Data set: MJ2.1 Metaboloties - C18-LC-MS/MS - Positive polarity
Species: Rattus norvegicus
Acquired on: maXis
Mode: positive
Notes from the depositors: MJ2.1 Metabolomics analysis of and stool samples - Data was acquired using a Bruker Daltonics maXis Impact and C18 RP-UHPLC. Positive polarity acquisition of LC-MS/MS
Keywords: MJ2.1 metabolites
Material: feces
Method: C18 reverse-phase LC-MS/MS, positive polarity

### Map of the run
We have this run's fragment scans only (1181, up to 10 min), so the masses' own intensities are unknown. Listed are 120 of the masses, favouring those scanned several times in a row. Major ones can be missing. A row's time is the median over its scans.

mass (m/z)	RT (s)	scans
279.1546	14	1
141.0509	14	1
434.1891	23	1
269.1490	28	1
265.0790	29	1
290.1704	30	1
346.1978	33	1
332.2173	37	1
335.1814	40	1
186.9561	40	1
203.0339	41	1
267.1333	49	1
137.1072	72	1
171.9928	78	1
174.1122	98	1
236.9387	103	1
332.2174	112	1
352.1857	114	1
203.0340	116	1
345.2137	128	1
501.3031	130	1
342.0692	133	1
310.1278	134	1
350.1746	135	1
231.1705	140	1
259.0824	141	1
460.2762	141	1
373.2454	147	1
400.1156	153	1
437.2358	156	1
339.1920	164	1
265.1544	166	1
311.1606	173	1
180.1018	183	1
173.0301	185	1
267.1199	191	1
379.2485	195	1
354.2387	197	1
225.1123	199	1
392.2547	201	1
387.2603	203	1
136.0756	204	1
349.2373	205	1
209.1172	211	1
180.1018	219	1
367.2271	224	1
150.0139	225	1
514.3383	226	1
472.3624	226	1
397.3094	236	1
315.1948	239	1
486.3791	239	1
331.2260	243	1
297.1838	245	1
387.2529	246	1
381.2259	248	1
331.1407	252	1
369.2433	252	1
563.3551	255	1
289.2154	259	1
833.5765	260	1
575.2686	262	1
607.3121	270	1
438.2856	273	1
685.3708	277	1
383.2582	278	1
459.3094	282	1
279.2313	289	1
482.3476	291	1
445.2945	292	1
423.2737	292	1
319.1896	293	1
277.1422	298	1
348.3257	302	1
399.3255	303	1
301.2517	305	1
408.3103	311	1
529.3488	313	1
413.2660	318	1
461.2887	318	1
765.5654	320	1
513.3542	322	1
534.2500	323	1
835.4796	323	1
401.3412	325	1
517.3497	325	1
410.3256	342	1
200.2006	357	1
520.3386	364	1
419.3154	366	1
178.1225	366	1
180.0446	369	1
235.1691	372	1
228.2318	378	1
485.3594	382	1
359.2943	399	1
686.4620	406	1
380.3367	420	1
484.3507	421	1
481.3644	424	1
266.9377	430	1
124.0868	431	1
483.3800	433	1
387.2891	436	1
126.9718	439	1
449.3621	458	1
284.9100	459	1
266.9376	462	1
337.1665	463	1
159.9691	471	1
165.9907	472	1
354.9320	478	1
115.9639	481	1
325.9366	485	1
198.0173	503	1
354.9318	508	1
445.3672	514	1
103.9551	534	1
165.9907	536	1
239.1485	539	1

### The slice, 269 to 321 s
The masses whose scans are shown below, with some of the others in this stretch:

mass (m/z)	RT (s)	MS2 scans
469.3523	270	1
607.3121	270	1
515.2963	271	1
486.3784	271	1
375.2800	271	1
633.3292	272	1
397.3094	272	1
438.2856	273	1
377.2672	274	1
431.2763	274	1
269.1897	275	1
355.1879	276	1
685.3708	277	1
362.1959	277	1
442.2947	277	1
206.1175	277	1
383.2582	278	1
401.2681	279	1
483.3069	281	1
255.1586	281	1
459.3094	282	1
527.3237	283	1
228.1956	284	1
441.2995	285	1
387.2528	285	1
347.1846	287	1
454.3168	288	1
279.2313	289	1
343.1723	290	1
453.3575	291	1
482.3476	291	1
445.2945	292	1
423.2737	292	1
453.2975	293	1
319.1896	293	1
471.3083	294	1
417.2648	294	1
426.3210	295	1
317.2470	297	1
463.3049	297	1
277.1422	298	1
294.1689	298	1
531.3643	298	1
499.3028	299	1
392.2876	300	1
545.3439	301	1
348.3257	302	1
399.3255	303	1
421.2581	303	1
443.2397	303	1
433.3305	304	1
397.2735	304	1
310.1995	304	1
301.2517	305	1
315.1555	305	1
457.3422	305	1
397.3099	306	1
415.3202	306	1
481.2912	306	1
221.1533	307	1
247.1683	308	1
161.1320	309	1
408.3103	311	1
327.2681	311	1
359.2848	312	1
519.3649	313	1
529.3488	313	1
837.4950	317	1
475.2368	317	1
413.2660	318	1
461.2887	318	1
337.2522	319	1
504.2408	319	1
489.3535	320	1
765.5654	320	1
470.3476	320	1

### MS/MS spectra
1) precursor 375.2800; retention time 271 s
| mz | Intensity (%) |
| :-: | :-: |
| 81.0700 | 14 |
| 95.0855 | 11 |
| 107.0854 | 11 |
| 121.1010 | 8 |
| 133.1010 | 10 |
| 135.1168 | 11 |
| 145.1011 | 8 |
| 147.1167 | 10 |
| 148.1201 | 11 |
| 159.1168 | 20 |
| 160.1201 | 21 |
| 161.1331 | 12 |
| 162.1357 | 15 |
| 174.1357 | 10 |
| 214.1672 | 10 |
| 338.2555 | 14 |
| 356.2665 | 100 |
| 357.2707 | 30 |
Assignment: Fragments with one fitting formula: 159.1168 C12H15+, 147.1167 C11H15+, 145.1011 C11H13+, 135.1168 C10H15+, 133.1010 C10H13+, 121.1010 C9H13+, 107.0854 C8H11+, 95.0855 C7H11+, 81.0700 C6H9+.

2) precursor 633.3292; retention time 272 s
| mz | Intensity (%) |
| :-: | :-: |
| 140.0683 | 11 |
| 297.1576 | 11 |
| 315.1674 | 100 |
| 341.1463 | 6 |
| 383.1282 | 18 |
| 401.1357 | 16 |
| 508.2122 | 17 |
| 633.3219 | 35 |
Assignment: Ranked ion formulas (unconfirmed): C38H46N2NaO5+ 0.11.

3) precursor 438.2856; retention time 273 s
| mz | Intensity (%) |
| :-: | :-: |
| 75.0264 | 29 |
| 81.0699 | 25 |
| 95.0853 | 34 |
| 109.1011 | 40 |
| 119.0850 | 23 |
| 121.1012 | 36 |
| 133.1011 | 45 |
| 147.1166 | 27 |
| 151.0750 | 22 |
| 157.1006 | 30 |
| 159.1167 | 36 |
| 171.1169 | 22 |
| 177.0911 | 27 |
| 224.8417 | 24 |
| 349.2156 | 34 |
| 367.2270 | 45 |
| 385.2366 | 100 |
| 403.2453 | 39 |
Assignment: Best ion formula, uncertain: C24H40NO6+.
Peak assignments: m/z 81.0699 C6H9+ | m/z 95.0853 C7H11+ | m/z 109.1011 C8H13+ | m/z 119.0850 C9H11+ | m/z 121.1012 C9H13+ | m/z 133.1011 C10H13+ | m/z 147.1166 C11H15+ | m/z 151.0750 C9H11O2+ | m/z 157.1006 C12H13+ | m/z 159.1167 C12H15+ | m/z 171.1169 C13H15+ | m/z 177.0911 C11H13O2+ | m/z 349.2156 C24H29O2+ | m/z 367.2270 C24H31O3+ | m/z 385.2366 C24H33O4+

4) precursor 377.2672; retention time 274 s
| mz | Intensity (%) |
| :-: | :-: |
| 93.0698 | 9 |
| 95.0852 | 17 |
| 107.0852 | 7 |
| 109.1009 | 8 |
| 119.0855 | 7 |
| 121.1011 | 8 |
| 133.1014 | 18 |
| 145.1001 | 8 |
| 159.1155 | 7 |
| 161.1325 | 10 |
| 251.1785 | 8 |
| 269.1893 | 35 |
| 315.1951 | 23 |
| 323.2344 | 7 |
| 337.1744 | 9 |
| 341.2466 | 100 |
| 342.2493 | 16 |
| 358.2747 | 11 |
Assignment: Precursor loses 2 H2O to 341.2466. Fragments with one fitting formula: 161.1325 C12H17+, 133.1014 C10H13+, 121.1011 C9H13+, 119.0855 C9H11+, 109.1009 C8H13+, 107.0852 C8H11+, 95.0852 C7H11+, 93.0698 C7H9+. Ranked ion formulas (unconfirmed): C23H37O4+ 0.11. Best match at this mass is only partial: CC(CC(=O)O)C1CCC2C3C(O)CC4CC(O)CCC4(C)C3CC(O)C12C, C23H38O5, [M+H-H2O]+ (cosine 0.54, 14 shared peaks).

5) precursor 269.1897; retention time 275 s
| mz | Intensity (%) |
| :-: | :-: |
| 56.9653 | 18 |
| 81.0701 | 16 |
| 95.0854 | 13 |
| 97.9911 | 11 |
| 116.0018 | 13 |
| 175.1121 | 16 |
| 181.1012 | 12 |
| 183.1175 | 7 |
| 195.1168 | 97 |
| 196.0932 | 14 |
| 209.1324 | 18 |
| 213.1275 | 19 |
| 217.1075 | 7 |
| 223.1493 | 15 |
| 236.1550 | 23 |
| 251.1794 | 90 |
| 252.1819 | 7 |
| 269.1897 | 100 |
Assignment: Composition C19H25O+; not identified further.
Peak assignments: m/z 81.0701 C6H9+ | m/z 95.0854 C7H11+ | m/z 175.1121 C12H15O+ | m/z 181.1012 C14H13+ | m/z 183.1175 C14H15+ | m/z 195.1168 C15H15+ | m/z 209.1324 C16H17+ | m/z 213.1275 C15H17O+ | m/z 236.1550 C18H20+• | m/z 251.1794 C19H23+ | m/z 269.1897 C19H25O+ precursor

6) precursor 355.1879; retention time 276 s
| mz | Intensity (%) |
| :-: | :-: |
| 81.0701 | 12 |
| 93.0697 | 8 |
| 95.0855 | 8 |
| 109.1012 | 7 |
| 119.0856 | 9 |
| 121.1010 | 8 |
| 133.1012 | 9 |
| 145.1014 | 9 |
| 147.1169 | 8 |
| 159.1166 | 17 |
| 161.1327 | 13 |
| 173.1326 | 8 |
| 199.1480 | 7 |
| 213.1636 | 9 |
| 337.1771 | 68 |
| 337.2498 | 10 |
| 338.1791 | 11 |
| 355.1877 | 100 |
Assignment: C20H28NaO4+; most likely C20H28O4 as [M+Na]+. No structure assigned.
Peak assignments: m/z 81.0701 C6H9+ | m/z 93.0697 C7H9+ | m/z 95.0855 C7H11+ | m/z 109.1012 C8H13+ | m/z 119.0856 C9H11+ | m/z 121.1010 C9H13+ | m/z 133.1012 C10H13+ | m/z 145.1014 C11H13+ | m/z 147.1169 C11H15+ | m/z 159.1166 C12H15+ | m/z 161.1327 C12H17+ | m/z 173.1326 C13H17+ | m/z 199.1480 C15H19+ | m/z 213.1636 C16H21+ | m/z 337.1771 C20H26NaO3+ | m/z 355.1877 C20H28NaO4+ precursor

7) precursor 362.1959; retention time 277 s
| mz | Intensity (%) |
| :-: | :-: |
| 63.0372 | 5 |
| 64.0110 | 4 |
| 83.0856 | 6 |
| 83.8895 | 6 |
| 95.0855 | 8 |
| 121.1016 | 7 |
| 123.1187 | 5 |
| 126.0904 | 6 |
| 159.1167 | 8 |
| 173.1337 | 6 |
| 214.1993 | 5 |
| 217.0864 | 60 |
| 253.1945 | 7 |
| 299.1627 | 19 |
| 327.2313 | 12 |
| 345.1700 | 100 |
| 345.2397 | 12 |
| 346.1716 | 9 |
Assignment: C20H28NO5+; most likely C20H24O5 as [M+NH4]+. No structure assigned.
Peak assignments: m/z 83.0856 C6H11+ | m/z 95.0855 C7H11+ | m/z 121.1016 C9H13+ | m/z 159.1167 C12H15+ | m/z 217.0864 C13H13O3+ | m/z 253.1945 C19H25+ | m/z 345.1700 C20H25O5+

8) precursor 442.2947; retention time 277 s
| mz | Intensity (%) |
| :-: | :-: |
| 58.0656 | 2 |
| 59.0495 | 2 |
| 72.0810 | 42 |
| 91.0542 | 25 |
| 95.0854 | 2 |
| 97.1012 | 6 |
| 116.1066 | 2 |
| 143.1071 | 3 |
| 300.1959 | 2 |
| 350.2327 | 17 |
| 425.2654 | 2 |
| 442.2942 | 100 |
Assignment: Best ion formula, uncertain: C27H40NO4+.
Candidates for C27H40NO4 [M]+, with the chance of each: CC(C)(CC(C)(C)c1ccc(OCCOCC[N+](C)(C)Cc2ccccc2)cc1)C(=O)O (in silico) 12% | something else 88%
Peak assignments: m/z 58.0656 C3H8N+ | m/z 59.0495 C3H7O+ | m/z 72.0810 C4H10N+ | m/z 91.0542 C7H7+ | m/z 95.0854 C7H11+ | m/z 97.1012 C7H13+ | m/z 116.1066 C6H14NO+ | m/z 143.1071 C8H15O2+ | m/z 300.1959 C19H26NO2+ | m/z 350.2327 C20H32NO4+ | m/z 442.2942 C27H40NO4+ precursor

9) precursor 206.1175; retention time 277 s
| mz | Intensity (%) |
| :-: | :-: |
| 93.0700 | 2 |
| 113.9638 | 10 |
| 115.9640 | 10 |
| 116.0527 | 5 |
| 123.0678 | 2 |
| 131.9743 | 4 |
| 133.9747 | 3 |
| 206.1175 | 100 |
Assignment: Best ion formula, uncertain: C12H16NO2+. This ion alone may not settle the call.

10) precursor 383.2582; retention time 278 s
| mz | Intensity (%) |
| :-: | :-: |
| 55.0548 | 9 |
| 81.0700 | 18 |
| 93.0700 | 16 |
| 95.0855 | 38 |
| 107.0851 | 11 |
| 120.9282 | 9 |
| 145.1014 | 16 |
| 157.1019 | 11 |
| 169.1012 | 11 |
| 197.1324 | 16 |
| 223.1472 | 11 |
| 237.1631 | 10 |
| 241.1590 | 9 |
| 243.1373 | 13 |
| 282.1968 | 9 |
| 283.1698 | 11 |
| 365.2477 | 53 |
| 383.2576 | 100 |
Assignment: Composition C25H35O3+; not identified further. Likely class: Steroids and steroid derivatives.
Peak assignments: m/z 55.0548 C4H7+ | m/z 81.0700 C6H9+ | m/z 93.0700 C7H9+ | m/z 95.0855 C7H11+ | m/z 107.0851 C8H11+ | m/z 145.1014 C11H13+ | m/z 157.1019 C12H13+ | m/z 169.1012 C13H13+ | m/z 197.1324 C15H17+ | m/z 223.1472 C17H19+ | m/z 237.1631 C18H21+ | m/z 241.1590 C17H21O+ | m/z 243.1373 C16H19O2+ | m/z 282.1968 C20H26O+• | m/z 283.1698 C19H23O2+ | m/z 365.2477 C25H33O2+ | m/z 383.2576 C25H35O3+ precursor

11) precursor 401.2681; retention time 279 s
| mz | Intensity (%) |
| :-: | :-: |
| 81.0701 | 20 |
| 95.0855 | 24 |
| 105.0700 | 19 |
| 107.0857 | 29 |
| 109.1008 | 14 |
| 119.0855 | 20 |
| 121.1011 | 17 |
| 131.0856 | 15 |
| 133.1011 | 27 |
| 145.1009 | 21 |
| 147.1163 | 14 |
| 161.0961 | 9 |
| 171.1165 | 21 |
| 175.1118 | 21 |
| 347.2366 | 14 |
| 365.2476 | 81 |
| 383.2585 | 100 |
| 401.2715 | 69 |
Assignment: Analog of Digitoxigenin (CC12CCC(O)CC1CCC1C2CCC2(C)C(C3=CC(=O)OC3)CCC12O); mass difference +26.0157, +C2H2. Formula C25H36O4, [M+H]+. Treat the relationship as a lead only.
Peak assignments: m/z 81.0701 C6H9+ | m/z 95.0855 C7H11+ | m/z 105.0700 C8H9+ | m/z 107.0857 C8H11+ | m/z 109.1008 C8H13+ | m/z 119.0855 C9H11+ | m/z 121.1011 C9H13+ | m/z 131.0856 C10H11+ | m/z 133.1011 C10H13+ | m/z 145.1009 C11H13+ | m/z 147.1163 C11H15+ | m/z 171.1165 C13H15+ | m/z 347.2366 C25H31O+ | m/z 365.2476 C25H33O2+ | m/z 383.2585 C25H35O3+ | m/z 401.2715 C25H37O4+ precursor

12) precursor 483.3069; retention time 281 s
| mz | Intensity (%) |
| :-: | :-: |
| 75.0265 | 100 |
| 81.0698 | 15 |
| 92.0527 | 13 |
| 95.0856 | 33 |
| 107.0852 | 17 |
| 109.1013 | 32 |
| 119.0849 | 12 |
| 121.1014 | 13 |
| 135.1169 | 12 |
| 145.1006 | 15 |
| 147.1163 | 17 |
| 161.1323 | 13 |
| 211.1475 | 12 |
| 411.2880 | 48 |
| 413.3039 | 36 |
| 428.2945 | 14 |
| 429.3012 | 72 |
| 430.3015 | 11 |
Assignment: Best ion formula, uncertain: C28H44NaO5+. This ion alone may not settle the call.
Peak assignments: m/z 81.0698 C6H9+ | m/z 95.0856 C7H11+ | m/z 107.0852 C8H11+ | m/z 109.1013 C8H13+ | m/z 119.0849 C9H11+ | m/z 121.1014 C9H13+ | m/z 135.1169 C10H15+ | m/z 145.1006 C11H13+ | m/z 147.1163 C11H15+ | m/z 161.1323 C12H17+ | m/z 211.1475 C16H19+ | m/z 429.3012 C27H41O4+

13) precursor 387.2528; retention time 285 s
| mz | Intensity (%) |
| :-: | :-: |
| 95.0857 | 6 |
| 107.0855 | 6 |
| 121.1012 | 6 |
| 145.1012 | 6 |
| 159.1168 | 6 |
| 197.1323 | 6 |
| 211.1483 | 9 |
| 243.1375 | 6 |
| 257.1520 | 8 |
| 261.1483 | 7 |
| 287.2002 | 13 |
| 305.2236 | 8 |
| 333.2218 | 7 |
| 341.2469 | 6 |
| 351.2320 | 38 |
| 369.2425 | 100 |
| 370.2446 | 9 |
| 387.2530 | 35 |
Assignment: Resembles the [M+H]+ spectrum of Digitoxigenin (CC12CCC(O)CC1CCC1C2CCC2(C)C(C3=CC(=O)OC3)CCC12O, m/z 375.2530); the precursor differs by +C. Ion C24H35O4+, neutral C24H34O4. The scaffold is a hypothesis.
Peak assignments: m/z 95.0857 C7H11+ | m/z 107.0855 C8H11+ | m/z 121.1012 C9H13+ | m/z 145.1012 C11H13+ | m/z 159.1168 C12H15+ | m/z 197.1323 C15H17+ | m/z 211.1483 C16H19+ | m/z 243.1375 C16H19O2+ | m/z 333.2218 C24H29O+ | m/z 351.2320 C24H31O2+ | m/z 369.2425 C24H33O3+ | m/z 387.2530 C24H35O4+ precursor

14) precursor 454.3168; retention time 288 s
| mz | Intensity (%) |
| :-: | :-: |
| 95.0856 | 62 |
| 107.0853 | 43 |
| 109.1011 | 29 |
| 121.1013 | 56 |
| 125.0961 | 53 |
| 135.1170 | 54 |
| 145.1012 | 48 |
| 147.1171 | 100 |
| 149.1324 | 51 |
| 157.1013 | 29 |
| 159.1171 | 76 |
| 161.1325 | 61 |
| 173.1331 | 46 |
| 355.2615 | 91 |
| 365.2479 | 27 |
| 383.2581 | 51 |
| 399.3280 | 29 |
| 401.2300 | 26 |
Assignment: Best ion formula, uncertain: C25H44NO6+.
Peak assignments: m/z 95.0856 C7H11+ | m/z 107.0853 C8H11+ | m/z 109.1011 C8H13+ | m/z 121.1013 C9H13+ | m/z 125.0961 C8H13O+ | m/z 135.1170 C10H15+ | m/z 145.1012 C11H13+ | m/z 147.1171 C11H15+ | m/z 149.1324 C11H17+ | m/z 157.1013 C12H13+ | m/z 159.1171 C12H15+ | m/z 161.1325 C12H17+ | m/z 173.1331 C13H17+ | m/z 365.2479 C25H33O2+ | m/z 383.2581 C25H35O3+

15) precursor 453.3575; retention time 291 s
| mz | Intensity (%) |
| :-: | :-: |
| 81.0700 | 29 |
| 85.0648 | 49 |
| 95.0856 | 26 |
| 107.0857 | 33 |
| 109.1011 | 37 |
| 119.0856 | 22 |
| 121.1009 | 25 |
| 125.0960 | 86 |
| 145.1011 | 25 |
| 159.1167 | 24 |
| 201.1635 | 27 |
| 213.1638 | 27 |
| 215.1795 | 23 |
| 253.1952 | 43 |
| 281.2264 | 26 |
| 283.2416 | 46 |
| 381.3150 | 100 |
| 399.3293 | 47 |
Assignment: C27H48O5, [M+H]+: 5beta-Bufol or an isomer (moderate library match). CC(CCCC(C)(O)CO)C1CCC2C3C(O)CC4CC(O)CCC4(C)C3CC(O)C12C Ambiguous: CC(CO)C(O)CCC(C)C1CCC2C3C(O)CC4CC(O)CCC4(C)C3CC(O)C12C fits too. Belongs to Lipids and lipid-like molecules > Steroids and steroid derivatives.
Peak assignments: m/z 95.0856 C7H11+ | m/z 107.0857 C8H11+ | m/z 109.1011 C8H13+ | m/z 119.0856 C9H11+ | m/z 121.1009 C9H13+ | m/z 145.1011 C11H13+ | m/z 159.1167 C12H15+ | m/z 201.1635 C15H21+ | m/z 213.1638 C16H21+ | m/z 215.1795 C16H23+ | m/z 381.3150 C27H41O+

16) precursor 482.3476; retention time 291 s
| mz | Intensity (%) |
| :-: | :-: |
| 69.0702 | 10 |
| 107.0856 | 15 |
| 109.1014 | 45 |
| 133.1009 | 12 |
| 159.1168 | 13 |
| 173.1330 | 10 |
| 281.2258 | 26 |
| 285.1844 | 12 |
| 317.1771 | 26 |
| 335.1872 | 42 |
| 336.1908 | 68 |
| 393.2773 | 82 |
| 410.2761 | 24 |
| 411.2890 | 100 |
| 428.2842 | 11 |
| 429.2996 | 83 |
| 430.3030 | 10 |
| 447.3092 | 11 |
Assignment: C27H48NO6+; most likely C27H44O6 as [M+NH4]+. No structure assigned. Likely class: Steroids and steroid derivatives.
Candidates for C27H44O6 [M+NH4]+, with the chance of each: CC(CC=CC(CO)C(=O)O)C1CCC2C3C(O)CC4CC(O)CCC4(C)C3CC(O)C12C 11% | something else 89%
Peak assignments: m/z 69.0702 C5H9+ | m/z 107.0856 C8H11+ | m/z 109.1014 C8H13+ | m/z 133.1009 C10H13+ | m/z 159.1168 C12H15+ | m/z 173.1330 C13H17+ | m/z 393.2773 C27H37O2+ | m/z 411.2890 C27H39O3+ | m/z 429.2996 C27H41O4+ | m/z 447.3092 C27H43O5+

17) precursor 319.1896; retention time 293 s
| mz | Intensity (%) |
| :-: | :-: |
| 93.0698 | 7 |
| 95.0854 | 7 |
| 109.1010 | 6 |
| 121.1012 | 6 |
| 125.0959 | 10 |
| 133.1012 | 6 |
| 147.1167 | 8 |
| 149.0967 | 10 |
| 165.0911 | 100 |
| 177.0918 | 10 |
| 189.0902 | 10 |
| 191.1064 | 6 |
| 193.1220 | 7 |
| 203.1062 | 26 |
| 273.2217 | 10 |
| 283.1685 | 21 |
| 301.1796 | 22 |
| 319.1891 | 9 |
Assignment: Composition C19H27O4+; not identified further.
Peak assignments: m/z 93.0698 C7H9+ | m/z 95.0854 C7H11+ | m/z 109.1010 C8H13+ | m/z 121.1012 C9H13+ | m/z 125.0959 C8H13O+ | m/z 133.1012 C10H13+ | m/z 147.1167 C11H15+ | m/z 149.0967 C10H13O+ | m/z 165.0911 C10H13O2+ | m/z 177.0918 C11H13O2+ | m/z 189.0902 C12H13O2+ | m/z 191.1064 C12H15O2+ | m/z 193.1220 C12H17O2+ | m/z 203.1062 C13H15O2+ | m/z 283.1685 C19H23O2+ | m/z 301.1796 C19H25O3+ | m/z 319.1891 C19H27O4+ precursor

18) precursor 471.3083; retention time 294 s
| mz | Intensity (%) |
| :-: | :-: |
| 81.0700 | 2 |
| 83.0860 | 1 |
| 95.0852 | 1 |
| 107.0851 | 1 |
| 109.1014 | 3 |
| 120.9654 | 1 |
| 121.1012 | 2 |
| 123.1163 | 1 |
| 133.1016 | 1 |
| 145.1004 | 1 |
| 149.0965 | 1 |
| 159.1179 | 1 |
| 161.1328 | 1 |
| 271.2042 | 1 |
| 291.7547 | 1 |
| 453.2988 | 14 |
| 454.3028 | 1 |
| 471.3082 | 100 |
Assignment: Composition C27H44NaO5+; not identified further. This ion alone may not settle the call.
Peak assignments: m/z 81.0700 C6H9+ | m/z 83.0860 C6H11+ | m/z 95.0852 C7H11+ | m/z 107.0851 C8H11+ | m/z 109.1014 C8H13+ | m/z 121.1012 C9H13+ | m/z 123.1163 C9H15+ | m/z 133.1016 C10H13+ | m/z 145.1004 C11H13+ | m/z 149.0965 C10H13O+ | m/z 161.1328 C12H17+ | m/z 271.2042 C17H28NaO+ | m/z 453.2988 C27H42NaO4+ | m/z 471.3082 C27H44NaO5+ precursor

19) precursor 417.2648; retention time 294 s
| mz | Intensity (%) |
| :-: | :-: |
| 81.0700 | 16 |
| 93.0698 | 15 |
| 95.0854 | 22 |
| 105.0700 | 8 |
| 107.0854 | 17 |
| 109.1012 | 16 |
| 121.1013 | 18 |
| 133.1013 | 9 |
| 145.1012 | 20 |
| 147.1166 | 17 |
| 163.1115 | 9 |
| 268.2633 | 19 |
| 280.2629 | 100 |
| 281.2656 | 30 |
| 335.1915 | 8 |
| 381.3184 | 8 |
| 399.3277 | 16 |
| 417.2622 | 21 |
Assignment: Fragments with one fitting formula: 163.1115 C11H15O+, 147.1166 C11H15+, 145.1012 C11H13+, 133.1013 C10H13+, 121.1013 C9H13+, 109.1012 C8H13+, 107.0854 C8H11+, 105.0700 C8H9+, 95.0854 C7H11+, 93.0698 C7H9+, 81.0700 C6H9+.

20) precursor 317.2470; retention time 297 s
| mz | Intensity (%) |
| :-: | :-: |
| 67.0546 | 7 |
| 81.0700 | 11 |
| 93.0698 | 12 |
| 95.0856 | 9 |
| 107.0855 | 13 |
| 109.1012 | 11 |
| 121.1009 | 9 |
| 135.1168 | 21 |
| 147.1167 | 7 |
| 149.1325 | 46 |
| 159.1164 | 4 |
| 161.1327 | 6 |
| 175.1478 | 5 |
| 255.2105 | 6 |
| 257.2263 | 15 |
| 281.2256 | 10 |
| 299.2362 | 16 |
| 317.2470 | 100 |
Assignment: Composition C21H33O2+; not identified further. Likely class: Steroids and steroid derivatives.
Peak assignments: m/z 67.0546 C5H7+ | m/z 81.0700 C6H9+ | m/z 93.0698 C7H9+ | m/z 95.0856 C7H11+ | m/z 107.0855 C8H11+ | m/z 109.1012 C8H13+ | m/z 121.1009 C9H13+ | m/z 135.1168 C10H15+ | m/z 147.1167 C11H15+ | m/z 149.1325 C11H17+ | m/z 159.1164 C12H15+ | m/z 161.1327 C12H17+ | m/z 175.1478 C13H19+ | m/z 255.2105 C19H27+ | m/z 257.2263 C19H29+ | m/z 281.2256 C21H29+ | m/z 299.2362 C21H31O+ | m/z 317.2470 C21H33O2+ precursor

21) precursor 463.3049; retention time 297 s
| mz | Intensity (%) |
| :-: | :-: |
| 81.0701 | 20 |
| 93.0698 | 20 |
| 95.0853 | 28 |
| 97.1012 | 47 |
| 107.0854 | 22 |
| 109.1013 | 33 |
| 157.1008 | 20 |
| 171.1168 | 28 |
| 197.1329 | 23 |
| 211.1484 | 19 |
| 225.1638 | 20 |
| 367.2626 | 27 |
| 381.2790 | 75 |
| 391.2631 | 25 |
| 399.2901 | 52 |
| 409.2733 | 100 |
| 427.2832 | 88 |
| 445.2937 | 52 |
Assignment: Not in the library, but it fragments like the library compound (CC(CCC(=O)O)C1CCC2C3C(=O)C(O)C4CC(O)CCC4(C)C3CCC12C) offset by +56.0262 = +C3H4O. That gives C27H42O6 ([M+H]+). The formula is firmer than the structure.
Peak assignments: m/z 81.0701 C6H9+ | m/z 93.0698 C7H9+ | m/z 95.0853 C7H11+ | m/z 107.0854 C8H11+ | m/z 109.1013 C8H13+ | m/z 157.1008 C12H13+ | m/z 171.1168 C13H15+ | m/z 197.1329 C15H17+ | m/z 211.1484 C16H19+ | m/z 225.1638 C17H21+ | m/z 381.2790 C26H37O2+ | m/z 391.2631 C27H35O2+ | m/z 399.2901 C26H39O3+ | m/z 409.2733 C27H37O3+ | m/z 427.2832 C27H39O4+ | m/z 445.2937 C27H41O5+

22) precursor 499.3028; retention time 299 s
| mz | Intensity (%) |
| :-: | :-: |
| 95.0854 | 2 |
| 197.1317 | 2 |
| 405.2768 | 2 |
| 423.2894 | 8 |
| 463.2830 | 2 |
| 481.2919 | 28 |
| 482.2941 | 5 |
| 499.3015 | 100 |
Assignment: C28H44NaO6+; most likely C28H44O6 as [M+Na]+. No structure assigned.
Peak assignments: m/z 95.0854 C7H11+ | m/z 197.1317 C15H17+ | m/z 405.2768 C26H38NaO2+ | m/z 423.2894 C28H39O3+ | m/z 481.2919 C28H42NaO5+ | m/z 499.3015 C28H44NaO6+ precursor

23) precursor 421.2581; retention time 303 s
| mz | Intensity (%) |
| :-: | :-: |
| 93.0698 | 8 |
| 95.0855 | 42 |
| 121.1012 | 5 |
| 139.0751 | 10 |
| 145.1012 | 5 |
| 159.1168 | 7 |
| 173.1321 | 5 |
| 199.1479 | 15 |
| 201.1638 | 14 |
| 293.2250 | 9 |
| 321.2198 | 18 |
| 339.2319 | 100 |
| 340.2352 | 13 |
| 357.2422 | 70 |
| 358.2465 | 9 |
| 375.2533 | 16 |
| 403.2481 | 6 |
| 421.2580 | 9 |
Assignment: C24H37O6+; most likely C24H36O6 as [M+H]+. No structure assigned. Likely class: Steroids and steroid derivatives.
Peak assignments: m/z 93.0698 C7H9+ | m/z 95.0855 C7H11+ | m/z 121.1012 C9H13+ | m/z 139.0751 C8H11O2+ | m/z 145.1012 C11H13+ | m/z 159.1168 C12H15+ | m/z 173.1321 C13H17+ | m/z 199.1479 C15H19+ | m/z 201.1638 C15H21+ | m/z 339.2319 C23H31O2+ | m/z 357.2422 C23H33O3+ | m/z 375.2533 C23H35O4+ | m/z 403.2481 C24H35O5+ | m/z 421.2580 C24H37O6+ precursor

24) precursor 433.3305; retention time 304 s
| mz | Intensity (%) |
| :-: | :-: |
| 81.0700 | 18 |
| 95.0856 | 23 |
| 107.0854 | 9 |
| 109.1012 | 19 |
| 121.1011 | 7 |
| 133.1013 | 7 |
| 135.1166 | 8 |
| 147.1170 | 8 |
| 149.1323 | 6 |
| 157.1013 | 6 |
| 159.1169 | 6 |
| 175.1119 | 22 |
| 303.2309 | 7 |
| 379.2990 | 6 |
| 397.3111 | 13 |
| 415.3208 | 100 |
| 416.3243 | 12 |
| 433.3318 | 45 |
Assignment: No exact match. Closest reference: Deoxycholic acid, CC(CCC(=O)O)C1CCC2C3CCC4CC(O)CCC4(C)C3CC(O)C12C ([M+H-H2O]+ 375.2894), shifted by +58.0419 (+C3H6O). Ion formula C27H45O4+. The formula is firmer than the structure.
Peak assignments: m/z 81.0700 C6H9+ | m/z 95.0856 C7H11+ | m/z 107.0854 C8H11+ | m/z 109.1012 C8H13+ | m/z 121.1011 C9H13+ | m/z 133.1013 C10H13+ | m/z 135.1166 C10H15+ | m/z 147.1170 C11H15+ | m/z 149.1323 C11H17+ | m/z 157.1013 C12H13+ | m/z 159.1169 C12H15+ | m/z 379.2990 C27H39O+ | m/z 397.3111 C27H41O2+ | m/z 415.3208 C27H43O3+ | m/z 433.3318 C27H45O4+ precursor

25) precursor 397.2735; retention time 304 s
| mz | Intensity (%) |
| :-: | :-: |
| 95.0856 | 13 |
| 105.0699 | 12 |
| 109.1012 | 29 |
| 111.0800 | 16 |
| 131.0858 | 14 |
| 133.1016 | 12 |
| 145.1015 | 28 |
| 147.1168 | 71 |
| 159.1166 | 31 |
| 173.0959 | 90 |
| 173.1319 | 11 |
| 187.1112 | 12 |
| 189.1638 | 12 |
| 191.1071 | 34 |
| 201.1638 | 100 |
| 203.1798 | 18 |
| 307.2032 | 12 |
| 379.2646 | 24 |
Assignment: Composition C26H37O3+; not identified further.
Peak assignments: m/z 95.0856 C7H11+ | m/z 105.0699 C8H9+ | m/z 109.1012 C8H13+ | m/z 111.0800 C7H11O+ | m/z 131.0858 C10H11+ | m/z 133.1016 C10H13+ | m/z 145.1015 C11H13+ | m/z 147.1168 C11H15+ | m/z 159.1166 C12H15+ | m/z 173.0959 C12H13O+ | m/z 173.1319 C13H17+ | m/z 187.1112 C13H15O+ | m/z 189.1638 C14H21+ | m/z 191.1071 C12H15O2+ | m/z 201.1638 C15H21+ | m/z 203.1798 C15H23+

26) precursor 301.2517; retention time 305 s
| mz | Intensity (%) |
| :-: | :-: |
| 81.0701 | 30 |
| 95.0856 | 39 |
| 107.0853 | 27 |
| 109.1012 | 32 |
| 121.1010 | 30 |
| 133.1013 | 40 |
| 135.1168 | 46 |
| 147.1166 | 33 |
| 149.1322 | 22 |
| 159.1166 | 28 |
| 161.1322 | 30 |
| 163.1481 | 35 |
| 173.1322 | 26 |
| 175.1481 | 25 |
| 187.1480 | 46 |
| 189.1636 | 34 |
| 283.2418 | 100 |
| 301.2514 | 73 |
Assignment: Composition C21H33O+; not identified further. Likely class: Steroids and steroid derivatives.
Candidates for C21H32O [M+H]+, with the chance of each: C=CC1CCC2C3CCC4CCCCC4(C)C3C(=O)CC12C 8% | CC(=O)C1CCC2C3CCC4CCCCC4(C)C3=CCC12C 8% | CCC1=CCC2C3CCC4CCCCC4(C)C3CC(=O)C12C 4% | something else 80%
Peak assignments: m/z 81.0701 C6H9+ | m/z 95.0856 C7H11+ | m/z 107.0853 C8H11+ | m/z 109.1012 C8H13+ | m/z 121.1010 C9H13+ | m/z 133.1013 C10H13+ | m/z 135.1168 C10H15+ | m/z 147.1166 C11H15+ | m/z 149.1322 C11H17+ | m/z 159.1166 C12H15+ | m/z 161.1322 C12H17+ | m/z 163.1481 C12H19+ | m/z 173.1322 C13H17+ | m/z 175.1481 C13H19+ | m/z 187.1480 C14H19+ | m/z 189.1636 C14H21+ | m/z 283.2418 C21H31+ | m/z 301.2514 C21H33O+ precursor

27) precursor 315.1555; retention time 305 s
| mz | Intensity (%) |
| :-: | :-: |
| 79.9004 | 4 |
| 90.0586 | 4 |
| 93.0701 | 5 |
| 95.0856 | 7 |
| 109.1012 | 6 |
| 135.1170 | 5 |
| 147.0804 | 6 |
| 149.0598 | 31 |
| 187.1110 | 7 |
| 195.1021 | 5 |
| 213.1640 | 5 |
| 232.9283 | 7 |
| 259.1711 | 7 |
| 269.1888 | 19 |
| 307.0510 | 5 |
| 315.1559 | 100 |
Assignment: Fragments with one fitting formula: 135.1170 C10H15+, 109.1012 C8H13+, 95.0856 C7H11+, 93.0701 C7H9+.

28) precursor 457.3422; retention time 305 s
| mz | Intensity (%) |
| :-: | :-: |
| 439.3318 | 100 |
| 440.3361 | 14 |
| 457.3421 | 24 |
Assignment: C28H45N2O3+; most likely C28H44N2O3 as [M+H]+. No structure assigned.
Peak assignments: m/z 439.3318 C28H43N2O2+ | m/z 457.3421 C28H45N2O3+ precursor

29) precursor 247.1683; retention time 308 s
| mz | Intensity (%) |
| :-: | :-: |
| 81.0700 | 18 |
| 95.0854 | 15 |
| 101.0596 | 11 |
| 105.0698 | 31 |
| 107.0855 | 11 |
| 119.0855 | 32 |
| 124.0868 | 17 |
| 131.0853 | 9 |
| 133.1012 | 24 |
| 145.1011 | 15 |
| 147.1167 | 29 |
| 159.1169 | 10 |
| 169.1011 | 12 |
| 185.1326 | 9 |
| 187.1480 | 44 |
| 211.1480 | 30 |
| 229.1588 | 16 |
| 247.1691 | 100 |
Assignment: Composition C16H23O2+; not identified further.
Peak assignments: m/z 81.0700 C6H9+ | m/z 95.0854 C7H11+ | m/z 101.0596 C5H9O2+ | m/z 105.0698 C8H9+ | m/z 107.0855 C8H11+ | m/z 119.0855 C9H11+ | m/z 131.0853 C10H11+ | m/z 133.1012 C10H13+ | m/z 145.1011 C11H13+ | m/z 147.1167 C11H15+ | m/z 159.1169 C12H15+ | m/z 169.1011 C13H13+ | m/z 185.1326 C14H17+ | m/z 187.1480 C14H19+ | m/z 211.1480 C16H19+ | m/z 229.1588 C16H21O+ | m/z 247.1691 C16H23O2+ precursor

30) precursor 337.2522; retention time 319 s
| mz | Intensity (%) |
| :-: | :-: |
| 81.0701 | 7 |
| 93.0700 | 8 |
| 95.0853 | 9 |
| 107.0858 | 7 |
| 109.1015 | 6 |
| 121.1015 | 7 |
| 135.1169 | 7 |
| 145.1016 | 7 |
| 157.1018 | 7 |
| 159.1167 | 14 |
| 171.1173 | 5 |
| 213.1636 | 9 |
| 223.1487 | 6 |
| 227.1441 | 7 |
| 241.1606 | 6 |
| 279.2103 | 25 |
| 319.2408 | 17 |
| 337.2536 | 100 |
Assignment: Best ion formula, uncertain: C24H33O+. May be an in-source fragment.
Peak assignments: m/z 81.0701 C6H9+ | m/z 93.0700 C7H9+ | m/z 95.0853 C7H11+ | m/z 107.0858 C8H11+ | m/z 109.1015 C8H13+ | m/z 121.1015 C9H13+ | m/z 135.1169 C10H15+ | m/z 145.1016 C11H13+ | m/z 157.1018 C12H13+ | m/z 159.1167 C12H15+ | m/z 171.1173 C13H15+ | m/z 213.1636 C16H21+ | m/z 223.1487 C17H19+ | m/z 279.2103 C21H27+ | m/z 319.2408 C24H31+ | m/z 337.2536 C24H33O+ precursor

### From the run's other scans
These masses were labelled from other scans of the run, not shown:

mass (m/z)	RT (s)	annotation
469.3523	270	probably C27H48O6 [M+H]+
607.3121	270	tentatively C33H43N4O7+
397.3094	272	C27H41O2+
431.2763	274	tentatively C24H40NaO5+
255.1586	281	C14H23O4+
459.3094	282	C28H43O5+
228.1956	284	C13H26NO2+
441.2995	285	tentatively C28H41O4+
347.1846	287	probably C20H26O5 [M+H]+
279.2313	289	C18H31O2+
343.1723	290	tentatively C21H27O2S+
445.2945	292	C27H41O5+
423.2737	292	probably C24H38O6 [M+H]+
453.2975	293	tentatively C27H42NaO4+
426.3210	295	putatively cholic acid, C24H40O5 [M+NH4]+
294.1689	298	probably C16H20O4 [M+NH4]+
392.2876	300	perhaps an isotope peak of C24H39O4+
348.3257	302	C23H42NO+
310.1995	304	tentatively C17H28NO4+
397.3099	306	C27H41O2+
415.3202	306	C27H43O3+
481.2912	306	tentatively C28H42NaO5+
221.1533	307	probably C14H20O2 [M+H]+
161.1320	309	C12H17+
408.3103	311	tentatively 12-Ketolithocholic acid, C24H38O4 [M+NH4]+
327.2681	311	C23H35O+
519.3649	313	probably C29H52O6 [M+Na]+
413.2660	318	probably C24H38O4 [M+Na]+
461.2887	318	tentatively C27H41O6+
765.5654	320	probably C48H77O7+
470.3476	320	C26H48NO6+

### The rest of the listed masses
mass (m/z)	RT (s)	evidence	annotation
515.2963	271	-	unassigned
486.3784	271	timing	probably [M+NH4]+ of the molecule that gives 469.3523 (C27H48O6)
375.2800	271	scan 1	unassigned
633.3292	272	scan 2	unassigned
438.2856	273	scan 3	tentatively C24H40NO6+
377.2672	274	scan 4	unassigned
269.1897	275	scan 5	C19H25O+
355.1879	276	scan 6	probably C20H28O4 [M+Na]+
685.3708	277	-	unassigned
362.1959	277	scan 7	probably C20H24O5 [M+NH4]+
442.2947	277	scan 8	tentatively C27H40NO4+
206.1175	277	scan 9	tentatively C12H16NO2+
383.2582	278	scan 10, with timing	probably [M+H-H2O]+ of the molecule that gives 401.2681 (C25H36O4)
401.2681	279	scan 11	probably C25H36O4 [M+H]+
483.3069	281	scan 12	tentatively C28H44NaO5+
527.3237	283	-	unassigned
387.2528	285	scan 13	probably C24H34O4 [M+H]+
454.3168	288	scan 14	tentatively C25H44NO6+
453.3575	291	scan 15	tentatively 5beta-Bufol or an isomer, C27H48O5 [M+H]+
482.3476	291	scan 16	probably C27H44O6 [M+NH4]+
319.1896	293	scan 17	C19H27O4+
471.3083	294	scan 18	probably C27H44NaO5+
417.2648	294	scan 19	unassigned
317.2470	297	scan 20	C21H33O2+
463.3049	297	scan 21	probably C27H42O6 [M+H]+
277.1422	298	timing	probably [M+H]+ of the molecule that gives 294.1689 (C16H20O4)
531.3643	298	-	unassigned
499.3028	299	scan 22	probably C28H44O6 [M+Na]+
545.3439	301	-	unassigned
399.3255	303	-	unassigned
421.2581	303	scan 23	probably C24H36O6 [M+H]+
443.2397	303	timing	probably [M+Na]+ of the molecule that gives 421.2581 (C24H36O6)
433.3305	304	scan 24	C27H45O4+
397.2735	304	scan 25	C26H37O3+
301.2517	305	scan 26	C21H33O+
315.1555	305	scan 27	unassigned
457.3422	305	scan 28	probably C28H44N2O3 [M+H]+
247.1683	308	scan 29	C16H23O2+
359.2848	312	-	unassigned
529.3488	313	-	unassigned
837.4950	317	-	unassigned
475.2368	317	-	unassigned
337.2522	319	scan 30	tentatively C24H33O+
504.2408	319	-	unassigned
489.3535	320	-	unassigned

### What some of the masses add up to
- At 270 s, 2 masses probably come from one molecule, C27H48O6: 469.3523 [M+H]+ and 486.3784 [M+NH4]+.
- At 279 s, 2 masses probably come from one molecule, C25H36O4: 401.2681 [M+H]+ and 383.2582 [M+H-H2O]+.
- At 298 s, 2 masses probably come from one molecule, C16H20O4: 294.1689 [M+NH4]+ and 277.1422 [M+H]+.
- At 303 s, 2 masses probably come from one molecule, C24H36O6: 421.2581 [M+H]+ and 443.2397 [M+Na]+.